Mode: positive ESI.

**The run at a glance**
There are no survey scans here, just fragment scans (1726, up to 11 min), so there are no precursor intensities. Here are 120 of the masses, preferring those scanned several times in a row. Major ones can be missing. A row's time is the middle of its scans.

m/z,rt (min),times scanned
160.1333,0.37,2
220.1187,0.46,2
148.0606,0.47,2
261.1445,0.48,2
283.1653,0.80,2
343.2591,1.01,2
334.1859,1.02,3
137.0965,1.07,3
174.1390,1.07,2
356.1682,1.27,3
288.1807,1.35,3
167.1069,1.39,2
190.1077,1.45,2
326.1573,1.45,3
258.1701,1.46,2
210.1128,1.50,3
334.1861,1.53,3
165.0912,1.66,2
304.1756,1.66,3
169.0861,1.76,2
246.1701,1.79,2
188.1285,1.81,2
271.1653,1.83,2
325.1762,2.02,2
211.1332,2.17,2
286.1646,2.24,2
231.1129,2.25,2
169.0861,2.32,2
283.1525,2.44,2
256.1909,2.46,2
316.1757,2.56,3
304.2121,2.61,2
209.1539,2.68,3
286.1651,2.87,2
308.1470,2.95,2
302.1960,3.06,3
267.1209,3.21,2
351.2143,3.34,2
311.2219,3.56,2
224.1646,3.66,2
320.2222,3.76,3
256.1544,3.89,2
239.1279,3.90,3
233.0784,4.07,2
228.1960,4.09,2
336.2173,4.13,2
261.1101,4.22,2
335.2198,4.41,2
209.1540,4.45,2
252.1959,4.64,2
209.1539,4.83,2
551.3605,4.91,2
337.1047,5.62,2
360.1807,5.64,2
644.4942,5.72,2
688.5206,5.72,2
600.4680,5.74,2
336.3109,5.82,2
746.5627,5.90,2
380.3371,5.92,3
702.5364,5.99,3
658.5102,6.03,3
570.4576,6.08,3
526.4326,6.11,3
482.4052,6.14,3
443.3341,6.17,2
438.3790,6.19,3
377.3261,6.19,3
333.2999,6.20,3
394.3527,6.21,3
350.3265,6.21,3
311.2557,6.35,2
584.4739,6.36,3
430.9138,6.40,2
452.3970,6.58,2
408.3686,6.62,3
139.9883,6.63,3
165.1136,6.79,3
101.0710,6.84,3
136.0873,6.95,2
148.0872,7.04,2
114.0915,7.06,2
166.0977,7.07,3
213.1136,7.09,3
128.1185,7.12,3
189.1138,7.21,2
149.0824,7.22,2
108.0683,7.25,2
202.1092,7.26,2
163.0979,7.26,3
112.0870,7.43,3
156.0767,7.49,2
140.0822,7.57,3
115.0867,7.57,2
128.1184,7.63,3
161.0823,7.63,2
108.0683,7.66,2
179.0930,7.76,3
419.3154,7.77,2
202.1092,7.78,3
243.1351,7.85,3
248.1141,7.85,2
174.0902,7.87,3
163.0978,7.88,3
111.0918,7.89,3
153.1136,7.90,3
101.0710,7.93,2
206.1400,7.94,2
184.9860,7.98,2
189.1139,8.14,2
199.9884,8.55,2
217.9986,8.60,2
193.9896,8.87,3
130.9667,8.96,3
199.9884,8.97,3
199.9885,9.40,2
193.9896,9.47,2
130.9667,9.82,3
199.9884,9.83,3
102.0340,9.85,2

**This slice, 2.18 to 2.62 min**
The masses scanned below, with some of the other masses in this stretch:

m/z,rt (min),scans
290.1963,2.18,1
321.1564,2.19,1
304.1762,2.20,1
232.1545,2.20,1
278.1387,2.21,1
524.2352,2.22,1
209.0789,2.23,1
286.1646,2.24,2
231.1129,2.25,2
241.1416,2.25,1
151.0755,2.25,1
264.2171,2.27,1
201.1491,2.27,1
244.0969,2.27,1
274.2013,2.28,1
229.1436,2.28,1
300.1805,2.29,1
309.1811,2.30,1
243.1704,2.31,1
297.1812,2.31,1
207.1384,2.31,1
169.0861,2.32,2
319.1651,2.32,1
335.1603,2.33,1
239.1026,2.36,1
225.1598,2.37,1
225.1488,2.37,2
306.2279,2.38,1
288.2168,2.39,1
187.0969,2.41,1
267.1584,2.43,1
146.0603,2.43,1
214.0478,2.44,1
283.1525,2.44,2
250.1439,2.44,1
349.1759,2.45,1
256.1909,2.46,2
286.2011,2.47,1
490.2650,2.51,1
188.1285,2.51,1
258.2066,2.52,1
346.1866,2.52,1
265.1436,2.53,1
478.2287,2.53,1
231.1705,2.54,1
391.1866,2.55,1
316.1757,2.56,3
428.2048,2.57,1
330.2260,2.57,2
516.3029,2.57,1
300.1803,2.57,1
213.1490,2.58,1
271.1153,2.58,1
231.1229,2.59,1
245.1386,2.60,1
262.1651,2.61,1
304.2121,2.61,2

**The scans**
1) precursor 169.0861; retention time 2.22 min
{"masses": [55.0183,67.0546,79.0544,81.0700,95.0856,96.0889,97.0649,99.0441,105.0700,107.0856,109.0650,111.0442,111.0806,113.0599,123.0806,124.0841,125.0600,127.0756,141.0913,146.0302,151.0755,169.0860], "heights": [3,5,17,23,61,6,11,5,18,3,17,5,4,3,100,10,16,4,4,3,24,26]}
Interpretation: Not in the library, but it fragments like Terrein (CCCC1CC(=O)C(=O)C1=O) offset by +14.0157 = +CH2. That gives C9H12O3 ([M+H]+). Reads as one more CH2 (methylated form or homolog). The scaffold is a hypothesis.
Assigned peaks: 169.0860 = C9H13O3+ (precursor); 151.0755 = C9H11O2+ (loss of H2O); 141.0913 = C8H13O2+ (loss of CO); 127.0756 = C7H11O2+ (loss of C2H2O); 125.0600 = C7H9O2+ (loss of C2H4O); 123.0806 = C8H11O+ (loss of CH2O2); 111.0806 = C7H11O+ (loss of C2H2O2); 111.0442 = C6H7O2+ (loss of C3H6O); 109.0650 = C7H9O+ (loss of C2H4O2); 107.0856 = C8H11+ (loss of CH2O3); 105.0700 = C8H9+ (loss of CH2O2 + H2O); 99.0441 = C5H7O2+ (loss of C4H6O); 97.0649 = C6H9O+ (loss of C3H4O2); 95.0856 = C7H11+ (loss of C2H2O3); 81.0700 = C6H9+ (loss of C3H4O3); 79.0544 = C6H7+ (loss of C3H6O3); 67.0546 = C5H7+; 55.0183 = C3H3O+

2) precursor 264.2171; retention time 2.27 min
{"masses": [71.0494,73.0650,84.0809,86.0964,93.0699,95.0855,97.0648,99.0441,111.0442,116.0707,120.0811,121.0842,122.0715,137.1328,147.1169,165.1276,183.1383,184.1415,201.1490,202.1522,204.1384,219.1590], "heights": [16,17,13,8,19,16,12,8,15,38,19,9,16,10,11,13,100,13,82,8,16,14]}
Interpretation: Ion formula probably C13H30NO4+. Estimated probability 0.81.
Assigned peaks: 219.1590 = C11H23O4+ (loss of C2H7N); 201.1490 = C11H21O3+; 183.1383 = C11H19O2+; 165.1276 = C11H17O+; 147.1169 = C11H15+; 137.1328 = C10H17+; 111.0442 = C6H7O2+; 99.0441 = C5H7O2+; 97.0648 = C6H9O+; 95.0855 = C7H11+; 93.0699 = C7H9+; 73.0650 = C4H9O+; 71.0494 = C4H7O+

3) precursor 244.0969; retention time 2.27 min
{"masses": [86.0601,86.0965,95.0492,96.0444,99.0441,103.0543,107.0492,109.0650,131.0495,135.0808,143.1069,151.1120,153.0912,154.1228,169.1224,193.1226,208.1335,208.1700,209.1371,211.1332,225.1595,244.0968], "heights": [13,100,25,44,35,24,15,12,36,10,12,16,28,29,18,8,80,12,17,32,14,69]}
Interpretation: Ion formula probably C14H14NO3+.

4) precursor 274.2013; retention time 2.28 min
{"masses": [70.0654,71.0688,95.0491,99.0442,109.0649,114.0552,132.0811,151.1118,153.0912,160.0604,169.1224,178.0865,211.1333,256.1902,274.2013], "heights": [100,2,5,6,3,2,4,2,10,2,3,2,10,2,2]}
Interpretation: Ion formula C14H28NO4+; adduct and structure open. Estimated probability 0.99. Class: Carboxylic acids and derivatives.
Assigned peaks: 274.2013 = C14H28NO4+ (precursor); 211.1333 = C12H19O3+; 99.0442 = C5H7O2+; 95.0491 = C6H7O+; 70.0654 = C4H8N+

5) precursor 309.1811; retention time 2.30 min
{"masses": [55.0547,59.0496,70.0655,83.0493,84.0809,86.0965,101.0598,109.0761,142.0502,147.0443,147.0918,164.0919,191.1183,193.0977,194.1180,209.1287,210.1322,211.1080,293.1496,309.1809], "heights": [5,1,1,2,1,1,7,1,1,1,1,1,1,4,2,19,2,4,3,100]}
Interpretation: Likely formula C16H24N2O4 ([M+H]+, ion C16H25N2O4+). A better scan would help confirm this. Estimated probability 0.78.
Assigned peaks: 309.1809 = C16H25N2O4+ (precursor); 293.1496 = C15H21N2O4+ (loss of CH4); 211.1080 = C10H15N2O3+ (loss of C6H10O); 209.1287 = C11H17N2O2+; 194.1180 = C11H16NO2+; 193.0977 = C10H13N2O2+; 147.0918 = C9H11N2+; 147.0443 = C9H7O2+; 142.0502 = C6H8NO3+; 109.0761 = C6H9N2+; 101.0598 = C5H9O2+; 86.0965 = C5H12N+; 83.0493 = C5H7O+; 55.0547 = C4H7+

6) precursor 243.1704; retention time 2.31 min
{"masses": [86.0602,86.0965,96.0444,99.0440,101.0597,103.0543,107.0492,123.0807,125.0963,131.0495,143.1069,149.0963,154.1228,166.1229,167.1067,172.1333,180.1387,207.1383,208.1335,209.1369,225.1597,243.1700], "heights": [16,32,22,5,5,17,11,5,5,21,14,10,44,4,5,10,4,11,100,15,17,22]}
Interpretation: Ion formula C12H23N2O3+; adduct and structure open. Estimated probability 0.91.
Assigned peaks: 243.1700 = C12H23N2O3+ (precursor); 225.1597 = C12H21N2O2+ (loss of H2O); 208.1335 = C12H18NO2+ (loss of H2O + NH3); 180.1387 = C11H18NO+ (loss of CH5NO2); 172.1333 = C9H18NO2+ (loss of C3H5NO); 167.1067 = C10H15O2+ (loss of C2H8N2O); 166.1229 = C10H16NO+ (loss of C2H7NO2); 154.1228 = C9H16NO+ (loss of C3H7NO2); 149.0963 = C10H13O+; 143.1069 = C8H15O2+; 131.0495 = C9H7O+; 125.0963 = C8H13O+; 123.0807 = C8H11O+; 107.0492 = C7H7O+; 103.0543 = C8H7+; 101.0597 = C5H9O2+; 99.0440 = C5H7O2+; 96.0444 = C5H6NO+; 86.0965 = C5H12N+; 86.0602 = C4H8NO+

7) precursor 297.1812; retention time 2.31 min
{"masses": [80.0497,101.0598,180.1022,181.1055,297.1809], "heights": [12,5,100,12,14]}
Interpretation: Ion formula probably C15H25N2O4+. Another ion of the same compound would help confirm this. Estimated probability 0.65.
Assigned peaks: 297.1809 = C15H25N2O4+ (precursor); 180.1022 = C10H14NO2+; 101.0598 = C5H9O2+; 80.0497 = C5H6N+

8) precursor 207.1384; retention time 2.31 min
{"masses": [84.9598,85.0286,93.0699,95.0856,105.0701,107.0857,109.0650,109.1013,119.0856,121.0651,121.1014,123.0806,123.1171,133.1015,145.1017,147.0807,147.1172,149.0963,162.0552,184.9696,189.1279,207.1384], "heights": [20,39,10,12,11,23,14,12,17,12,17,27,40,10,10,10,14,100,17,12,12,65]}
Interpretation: Likely formula C13H18O2 ([M+H]+, ion C13H19O2+). Estimated probability 0.86.
Assigned peaks: 207.1384 = C13H19O2+ (precursor); 189.1279 = C13H17O+ (loss of H2O); 149.0963 = C10H13O+ (loss of C3H6O); 147.1172 = C11H15+ (loss of C2H4O2); 147.0807 = C10H11O+ (loss of C3H8O); 145.1017 = C11H13+ (loss of C2H6O2); 133.1015 = C10H13+ (loss of C3H6O2); 123.1171 = C9H15+ (loss of C4H4O2); 123.0806 = C8H11O+ (loss of C5H8O); 121.1014 = C9H13+ (loss of C4H6O2); 121.0651 = C8H9O+ (loss of C5H10O); 119.0856 = C9H11+ (loss of C4H8O2); 109.1013 = C8H13+ (loss of C5H6O2); 109.0650 = C7H9O+ (loss of C6H10O); 107.0857 = C8H11+; 105.0701 = C8H9+; 95.0856 = C7H11+; 93.0699 = C7H9+; 85.0286 = C4H5O2+

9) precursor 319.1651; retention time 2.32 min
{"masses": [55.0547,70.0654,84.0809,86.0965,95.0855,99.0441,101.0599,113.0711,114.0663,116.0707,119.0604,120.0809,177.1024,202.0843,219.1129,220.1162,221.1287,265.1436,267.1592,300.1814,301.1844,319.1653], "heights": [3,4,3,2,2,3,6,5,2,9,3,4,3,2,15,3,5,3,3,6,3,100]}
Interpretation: Likely formula C17H22N2O4 ([M+H]+, ion C17H23N2O4+). A better scan would help confirm this. Estimated probability 0.72.
Assigned peaks: 319.1653 = C17H23N2O4+ (precursor); 265.1436 = C15H21O4+ (loss of C2H2N2); 221.1287 = C12H17N2O2+ (loss of C5H6O2); 219.1129 = C12H15N2O2+; 177.1024 = C10H13N2O+; 120.0809 = C8H10N+; 119.0604 = C7H7N2+; 116.0707 = C5H10NO2+; 113.0711 = C5H9N2O+; 101.0599 = C5H9O2+; 99.0441 = C5H7O2+; 95.0855 = C7H11+; 86.0965 = C5H12N+; 84.0809 = C5H10N+; 70.0654 = C4H8N+; 55.0547 = C4H7+

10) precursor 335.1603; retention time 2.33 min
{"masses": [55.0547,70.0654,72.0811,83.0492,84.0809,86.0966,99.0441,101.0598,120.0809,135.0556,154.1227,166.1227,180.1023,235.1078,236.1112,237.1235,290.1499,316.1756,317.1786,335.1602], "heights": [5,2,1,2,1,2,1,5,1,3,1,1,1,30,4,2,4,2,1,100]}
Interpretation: Likely formula C17H22N2O5 ([M+H]+, ion C17H23N2O5+). A better scan would help confirm this. Estimated probability 0.73.
Assigned peaks: 335.1602 = C17H23N2O5+ (precursor); 237.1235 = C12H17N2O3+ (loss of C5H6O2); 235.1078 = C12H15N2O3+; 135.0556 = C7H7N2O+; 101.0598 = C5H9O2+; 86.0966 = C5H12N+; 83.0492 = C5H7O+; 70.0654 = C4H8N+; 55.0547 = C4H7+

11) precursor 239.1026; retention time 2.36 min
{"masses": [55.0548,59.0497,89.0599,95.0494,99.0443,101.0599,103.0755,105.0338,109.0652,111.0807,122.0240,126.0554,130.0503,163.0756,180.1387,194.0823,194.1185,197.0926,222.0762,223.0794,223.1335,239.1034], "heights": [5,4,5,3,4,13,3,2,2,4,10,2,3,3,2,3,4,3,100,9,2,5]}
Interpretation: Ion formula C11H15N2O4+; adduct and structure open. Estimated probability 0.97.
Assigned peaks: 239.1034 = C11H15N2O4+ (precursor); 222.0762 = C11H12NO4+ (loss of NH3); 122.0240 = C6H4NO2+; 111.0807 = C7H11O+; 101.0599 = C5H9O2+; 89.0599 = C4H9O2+; 59.0497 = C3H7O+; 55.0548 = C4H7+

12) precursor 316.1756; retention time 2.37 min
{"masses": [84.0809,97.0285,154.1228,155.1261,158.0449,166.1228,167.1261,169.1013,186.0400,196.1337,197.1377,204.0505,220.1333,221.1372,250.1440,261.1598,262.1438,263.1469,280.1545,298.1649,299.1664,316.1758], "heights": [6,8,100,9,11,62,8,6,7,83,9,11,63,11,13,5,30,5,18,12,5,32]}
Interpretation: Likely formula C15H25NO6 ([M+H]+, ion C15H26NO6+). Estimated probability 0.84.
Assigned peaks: 316.1758 = C15H26NO6+ (precursor); 298.1649 = C15H24NO5+ (loss of H2O); 280.1545 = C15H22NO4+ (loss of 2 H2O); 262.1438 = C15H20NO3+ (loss of 3 H2O); 250.1440 = C14H20NO3+; 220.1333 = C13H18NO2+; 204.0505 = C7H10NO6+; 196.1337 = C11H18NO2+; 186.0400 = C7H8NO5+; 169.1013 = C13H13+; 166.1228 = C10H16NO+; 158.0449 = C6H8NO4+; 154.1228 = C9H16NO+; 97.0285 = C5H5O2+; 84.0809 = C5H10N+

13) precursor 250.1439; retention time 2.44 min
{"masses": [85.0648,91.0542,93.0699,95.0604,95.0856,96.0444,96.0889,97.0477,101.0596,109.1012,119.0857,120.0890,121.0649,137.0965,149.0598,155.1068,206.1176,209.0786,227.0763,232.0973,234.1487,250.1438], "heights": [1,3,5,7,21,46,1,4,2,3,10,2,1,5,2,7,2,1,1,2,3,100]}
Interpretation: Ion formula C14H20NO3+; adduct and structure open. Estimated probability 0.99.
Assigned peaks: 250.1438 = C14H20NO3+ (precursor); 206.1176 = C12H16NO2+ (loss of C2H4O); 155.1068 = C9H15O2+ (loss of C5H5NO); 137.0965 = C9H13O+; 119.0857 = C9H11+; 109.1012 = C8H13+; 101.0596 = C5H9O2+; 96.0444 = C5H6NO+; 95.0856 = C7H11+; 93.0699 = C7H9+; 91.0542 = C7H7+

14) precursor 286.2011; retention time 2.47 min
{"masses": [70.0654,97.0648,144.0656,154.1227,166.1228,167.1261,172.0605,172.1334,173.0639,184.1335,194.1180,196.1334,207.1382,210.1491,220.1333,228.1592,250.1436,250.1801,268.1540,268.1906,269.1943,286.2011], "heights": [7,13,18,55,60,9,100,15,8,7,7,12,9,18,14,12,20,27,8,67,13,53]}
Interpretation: Ion formula C15H28NO4+; adduct and structure open. Estimated probability 0.99.
Assigned peaks: 286.2011 = C15H28NO4+ (precursor); 268.1906 = C15H26NO3+ (loss of H2O); 250.1801 = C15H24NO2+ (loss of 2 H2O); 228.1592 = C12H22NO3+ (loss of C3H6O); 220.1333 = C13H18NO2+; 210.1491 = C12H20NO2+ (loss of C3H8O2); 207.1382 = C13H19O2+; 196.1334 = C11H18NO2+ (loss of C4H10O2); 184.1335 = C10H18NO2+; 172.1334 = C9H18NO2+; 172.0605 = C7H10NO4+; 166.1228 = C10H16NO+; 154.1227 = C9H16NO+; 144.0656 = C6H10NO3+; 97.0648 = C6H9O+; 70.0654 = C4H8N+

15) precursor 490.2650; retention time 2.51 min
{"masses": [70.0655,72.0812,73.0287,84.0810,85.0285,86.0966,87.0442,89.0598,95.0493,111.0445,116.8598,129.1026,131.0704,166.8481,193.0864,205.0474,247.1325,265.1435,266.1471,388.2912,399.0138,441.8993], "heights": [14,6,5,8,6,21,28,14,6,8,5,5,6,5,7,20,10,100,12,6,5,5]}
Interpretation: Ion formula probably C23H40NO10+. Estimated probability 0.81.
Assigned peaks: 265.1435 = C15H21O4+; 247.1325 = C15H19O3+; 193.0864 = C11H13O3+; 131.0704 = C6H11O3+; 111.0445 = C6H7O2+; 95.0493 = C6H7O+; 89.0598 = C4H9O2+; 87.0442 = C4H7O2+; 85.0285 = C4H5O2+; 73.0287 = C3H5O2+

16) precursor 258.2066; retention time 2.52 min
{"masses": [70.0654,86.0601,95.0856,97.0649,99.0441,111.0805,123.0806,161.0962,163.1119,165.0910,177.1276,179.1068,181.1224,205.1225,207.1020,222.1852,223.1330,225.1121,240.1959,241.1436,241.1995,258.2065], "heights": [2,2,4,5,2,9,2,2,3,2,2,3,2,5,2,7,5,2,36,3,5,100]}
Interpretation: Likely formula C14H27NO3 ([M+H]+, ion C14H28NO3+). Estimated probability 0.97.
Assigned peaks: 258.2065 = C14H28NO3+ (precursor); 240.1959 = C14H26NO2+ (loss of H2O); 222.1852 = C14H24NO+ (loss of 2 H2O); 181.1224 = C11H17O2+; 177.1276 = C12H17O+; 163.1119 = C11H15O+; 123.0806 = C8H11O+; 111.0805 = C7H11O+; 99.0441 = C5H7O2+; 97.0649 = C6H9O+; 95.0856 = C7H11+; 86.0601 = C4H8NO+; 70.0654 = C4H8N+

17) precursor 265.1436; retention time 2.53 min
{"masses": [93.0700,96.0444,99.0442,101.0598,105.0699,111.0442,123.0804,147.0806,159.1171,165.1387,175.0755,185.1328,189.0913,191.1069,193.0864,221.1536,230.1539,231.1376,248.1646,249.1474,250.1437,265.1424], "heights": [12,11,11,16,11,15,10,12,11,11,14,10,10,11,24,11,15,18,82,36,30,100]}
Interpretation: Ion formula C15H21O4+; adduct and structure open.

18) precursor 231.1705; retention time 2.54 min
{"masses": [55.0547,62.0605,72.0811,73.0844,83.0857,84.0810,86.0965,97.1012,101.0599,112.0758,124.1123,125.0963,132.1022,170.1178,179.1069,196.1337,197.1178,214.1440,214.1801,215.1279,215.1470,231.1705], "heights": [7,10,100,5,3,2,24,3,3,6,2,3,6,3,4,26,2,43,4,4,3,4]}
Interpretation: Likely formula C11H22N2O3 ([M+H]+, ion C11H23N2O3+). Estimated probability 0.97. Class: Carboxylic acids and derivatives.
Candidates for C11H22N2O3 [M+H]+, with the chance of each: Valylleucine, CC(C)CC(NC(=O)C(N)C(C)C)C(=O)O: 0.17; ValylIsoleucine, CCC(C)C(NC(=O)C(N)C(C)C)C(=O)O: 0.11; none of these: 0.72
Assigned peaks: 231.1705 = C11H23N2O3+ (precursor); 214.1440 = C11H20NO3+ (loss of NH3); 196.1337 = C11H18NO2+ (loss of H2O + NH3); 132.1022 = C6H14NO2+ (loss of C5H9NO); 112.0758 = C6H10NO+; 86.0965 = C5H12N+; 72.0811 = C4H10N+; 62.0605 = C2H8NO+; 55.0547 = C4H7+

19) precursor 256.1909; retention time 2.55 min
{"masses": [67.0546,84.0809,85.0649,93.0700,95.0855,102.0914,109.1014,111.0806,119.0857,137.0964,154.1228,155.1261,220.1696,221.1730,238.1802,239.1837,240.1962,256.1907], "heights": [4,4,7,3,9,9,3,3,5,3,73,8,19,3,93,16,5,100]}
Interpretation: Likely formula C14H25NO3 ([M+H]+, ion C14H26NO3+). Estimated probability 0.99.
Assigned peaks: 256.1907 = C14H26NO3+ (precursor); 238.1802 = C14H24NO2+ (loss of H2O); 220.1696 = C14H22NO+ (loss of 2 H2O); 154.1228 = C9H16NO+; 119.0857 = C9H11+; 102.0914 = C5H12NO+; 95.0855 = C7H11+; 85.0649 = C5H9O+; 67.0546 = C5H7+

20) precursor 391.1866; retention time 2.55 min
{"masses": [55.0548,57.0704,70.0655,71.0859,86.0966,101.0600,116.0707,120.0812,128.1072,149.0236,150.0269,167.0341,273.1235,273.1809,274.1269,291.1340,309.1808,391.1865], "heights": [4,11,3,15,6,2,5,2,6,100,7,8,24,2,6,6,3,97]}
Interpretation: Ion formula probably C20H27N2O6+. The call may need more than this one scan. Estimated probability 0.53.
Assigned peaks: 391.1865 = C20H27N2O6+ (precursor); 291.1340 = C15H19N2O4+; 273.1235 = C15H17N2O3+; 167.0341 = C8H7O4+; 149.0236 = C8H5O3+; 128.1072 = C7H14NO+; 116.0707 = C5H10NO2+; 86.0966 = C5H12N+; 71.0859 = C5H11+; 57.0704 = C4H9+

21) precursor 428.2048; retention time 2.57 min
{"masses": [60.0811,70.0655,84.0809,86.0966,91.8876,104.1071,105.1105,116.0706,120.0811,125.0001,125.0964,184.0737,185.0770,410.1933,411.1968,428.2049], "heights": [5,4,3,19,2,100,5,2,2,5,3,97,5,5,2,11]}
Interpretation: Likely the lipid LPC 9:1;O2 (C17H34NO9P, [M+H]+). Estimated probability 0.78.
Assigned peaks: 428.2049 = C17H35NO9P+ (precursor); 410.1933 = C17H33NO8P+ (loss of H2O); 184.0737 = C5H15NO4P+; 125.0001 = C2H6O4P+; 104.1071 = C5H14NO+; 86.0966 = C5H12N+; 70.0655 = C4H8N+; 60.0811 = C3H10N+

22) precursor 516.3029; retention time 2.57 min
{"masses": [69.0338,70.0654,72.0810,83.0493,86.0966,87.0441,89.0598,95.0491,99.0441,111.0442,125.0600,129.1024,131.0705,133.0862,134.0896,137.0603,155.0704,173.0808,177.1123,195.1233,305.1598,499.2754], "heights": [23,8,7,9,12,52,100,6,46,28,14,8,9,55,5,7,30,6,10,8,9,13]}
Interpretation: Ion formula probably C22H46NO12+. Estimated probability 0.69.
Candidates for C22H42O12 [M+NH4]+, with the chance of each: OCCOCCOCCOCCOC1COC2C(OCCOCCOCCOCCO)COC12: 0.28; O=C(CCCCC(=O)OCCOCCOCCOCCO)OCCOCCOCCOCCO: 0.06; OCCOCCOCCOCCOCCOC1COC2C(OCCOCCOCCO)COC12 (in silico): 0.03; none of these: 0.63
Assigned peaks: 499.2754 = C22H43O12+ (loss of NH3); 195.1233 = C8H19O5+; 177.1123 = C8H17O4+; 173.0808 = C8H13O4+; 155.0704 = C8H11O3+; 137.0603 = C8H9O2+; 133.0862 = C6H13O3+; 131.0705 = C6H11O3+; 125.0600 = C7H9O2+; 111.0442 = C6H7O2+; 99.0441 = C5H7O2+; 95.0491 = C6H7O+; 89.0598 = C4H9O2+; 87.0441 = C4H7O2+; 83.0493 = C5H7O+; 69.0338 = C4H5O+

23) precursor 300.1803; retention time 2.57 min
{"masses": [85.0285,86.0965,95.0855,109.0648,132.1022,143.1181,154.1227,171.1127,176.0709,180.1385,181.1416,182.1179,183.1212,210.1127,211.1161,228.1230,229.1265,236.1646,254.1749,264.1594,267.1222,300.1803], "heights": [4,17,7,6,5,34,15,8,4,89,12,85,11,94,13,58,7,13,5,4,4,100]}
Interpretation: Ion formula probably C15H26NO5+. Estimated probability 0.89.
Assigned peaks: 300.1803 = C15H26NO5+ (precursor); 254.1749 = C14H24NO3+ (loss of CH2O2); 236.1646 = C14H22NO2+ (loss of CH2O2 + H2O); 228.1230 = C11H18NO4+ (loss of C4H8O); 210.1127 = C11H16NO3+ (loss of C4H10O2); 182.1179 = C10H16NO2+; 180.1385 = C11H18NO+; 154.1227 = C9H16NO+; 132.1022 = C6H14NO2+; 109.0648 = C7H9O+; 95.0855 = C7H11+; 86.0965 = C5H12N+

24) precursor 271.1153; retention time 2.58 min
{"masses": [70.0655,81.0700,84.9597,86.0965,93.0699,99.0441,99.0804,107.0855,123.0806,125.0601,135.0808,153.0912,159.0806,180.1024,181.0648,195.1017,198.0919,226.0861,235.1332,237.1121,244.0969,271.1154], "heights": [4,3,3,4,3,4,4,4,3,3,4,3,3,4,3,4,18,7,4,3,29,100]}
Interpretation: By mass alone: 135.0808 C9H11O+, 107.0855 C8H11+, 99.0804 C6H11O+, 99.0441 C5H7O2+, 93.0699 C7H9+, 86.0965 C5H12N+, 81.0700 C6H9+, 70.0655 C4H8N+. No confident formula. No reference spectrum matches.

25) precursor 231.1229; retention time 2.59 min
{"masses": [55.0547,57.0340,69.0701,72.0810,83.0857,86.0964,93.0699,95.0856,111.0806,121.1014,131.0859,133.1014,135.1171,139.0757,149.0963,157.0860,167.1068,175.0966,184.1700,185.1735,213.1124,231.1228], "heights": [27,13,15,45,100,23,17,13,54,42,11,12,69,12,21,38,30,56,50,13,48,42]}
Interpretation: Losses from the precursor: H2O to 213.1124, CH2O2 + H2O to 167.1068, C6H10O5 to 69.0701. By mass alone: 157.0860 C8H13O3+, 139.0757 C8H11O2+, 121.1014 C9H13+, 111.0806 C7H11O+, 95.0856 C7H11+, 93.0699 C7H9+, 86.0964 C5H12N+, 83.0857 C6H11+, 72.0810 C4H10N+, 69.0701 C5H9+, 57.0340 C3H5O+, 55.0547 C4H7+. No confident formula. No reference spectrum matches.

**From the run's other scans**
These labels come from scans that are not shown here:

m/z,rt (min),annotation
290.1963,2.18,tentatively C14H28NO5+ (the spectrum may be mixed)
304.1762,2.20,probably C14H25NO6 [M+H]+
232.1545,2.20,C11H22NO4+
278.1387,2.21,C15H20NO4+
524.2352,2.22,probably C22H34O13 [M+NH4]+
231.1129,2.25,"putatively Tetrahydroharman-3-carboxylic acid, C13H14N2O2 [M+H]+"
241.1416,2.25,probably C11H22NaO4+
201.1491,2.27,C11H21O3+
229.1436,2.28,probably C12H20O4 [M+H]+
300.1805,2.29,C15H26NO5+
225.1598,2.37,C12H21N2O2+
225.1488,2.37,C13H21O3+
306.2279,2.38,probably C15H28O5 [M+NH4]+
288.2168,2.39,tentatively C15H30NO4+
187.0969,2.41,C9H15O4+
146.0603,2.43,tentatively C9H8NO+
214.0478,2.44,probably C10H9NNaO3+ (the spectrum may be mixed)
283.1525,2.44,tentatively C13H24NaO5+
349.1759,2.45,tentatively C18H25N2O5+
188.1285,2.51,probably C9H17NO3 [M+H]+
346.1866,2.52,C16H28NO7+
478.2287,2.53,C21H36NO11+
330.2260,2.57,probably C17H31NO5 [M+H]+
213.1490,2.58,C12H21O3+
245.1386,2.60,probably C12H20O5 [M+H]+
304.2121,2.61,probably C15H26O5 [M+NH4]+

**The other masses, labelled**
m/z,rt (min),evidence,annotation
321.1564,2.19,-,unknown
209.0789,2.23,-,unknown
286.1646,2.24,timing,probably [M+H-H2O]+ of the molecule that gives 304.1762 (C14H25NO6)
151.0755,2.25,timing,probably [M+H-H2O]+ of the molecule that gives 169.0861 (C9H12O3)
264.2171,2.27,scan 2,tentatively C13H30NO4+
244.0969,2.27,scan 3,tentatively C14H14NO3+
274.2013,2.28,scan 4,C14H28NO4+
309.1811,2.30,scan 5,probably C16H24N2O4 [M+H]+
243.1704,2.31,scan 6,C12H23N2O3+
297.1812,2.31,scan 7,tentatively C15H25N2O4+
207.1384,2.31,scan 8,probably C13H18O2 [M+H]+
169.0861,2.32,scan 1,probably C9H12O3 [M+H]+
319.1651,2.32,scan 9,probably C17H22N2O4 [M+H]+
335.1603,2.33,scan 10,probably C17H22N2O5 [M+H]+
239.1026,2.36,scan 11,C11H15N2O4+
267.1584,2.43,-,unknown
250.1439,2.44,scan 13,C14H20NO3+
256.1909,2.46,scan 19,probably C14H25NO3 [M+H]+
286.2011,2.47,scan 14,C15H28NO4+
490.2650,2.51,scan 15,tentatively C23H40NO10+
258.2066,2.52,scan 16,probably C14H27NO3 [M+H]+
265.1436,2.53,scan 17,probably C15H21O4+
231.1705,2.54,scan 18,probably C11H22N2O3 [M+H]+
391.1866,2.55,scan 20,tentatively C20H27N2O6+
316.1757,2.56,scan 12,probably C15H25NO6 [M+H]+
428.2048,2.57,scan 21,"likely LPC 9:1;O2, C17H34NO9P [M+H]+"
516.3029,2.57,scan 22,tentatively C22H46NO12+
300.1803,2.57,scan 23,tentatively C15H26NO5+
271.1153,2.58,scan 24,unknown
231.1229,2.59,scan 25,unknown
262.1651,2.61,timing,probably [M+NH4]+ of the molecule that gives 245.1386 (C12H20O5)

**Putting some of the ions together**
- At 2.20 min, 2 masses probably come from one molecule, C14H25NO6: 304.1762 [M+H]+ and 286.1646 [M+H-H2O]+.
- At 2.32 min, 2 masses probably come from one molecule, C9H12O3: 169.0861 [M+H]+ and 151.0755 [M+H-H2O]+.
- At 2.60 min, 2 masses probably come from one molecule, C12H20O5: 245.1386 [M+H]+ and 262.1651 [M+NH4]+.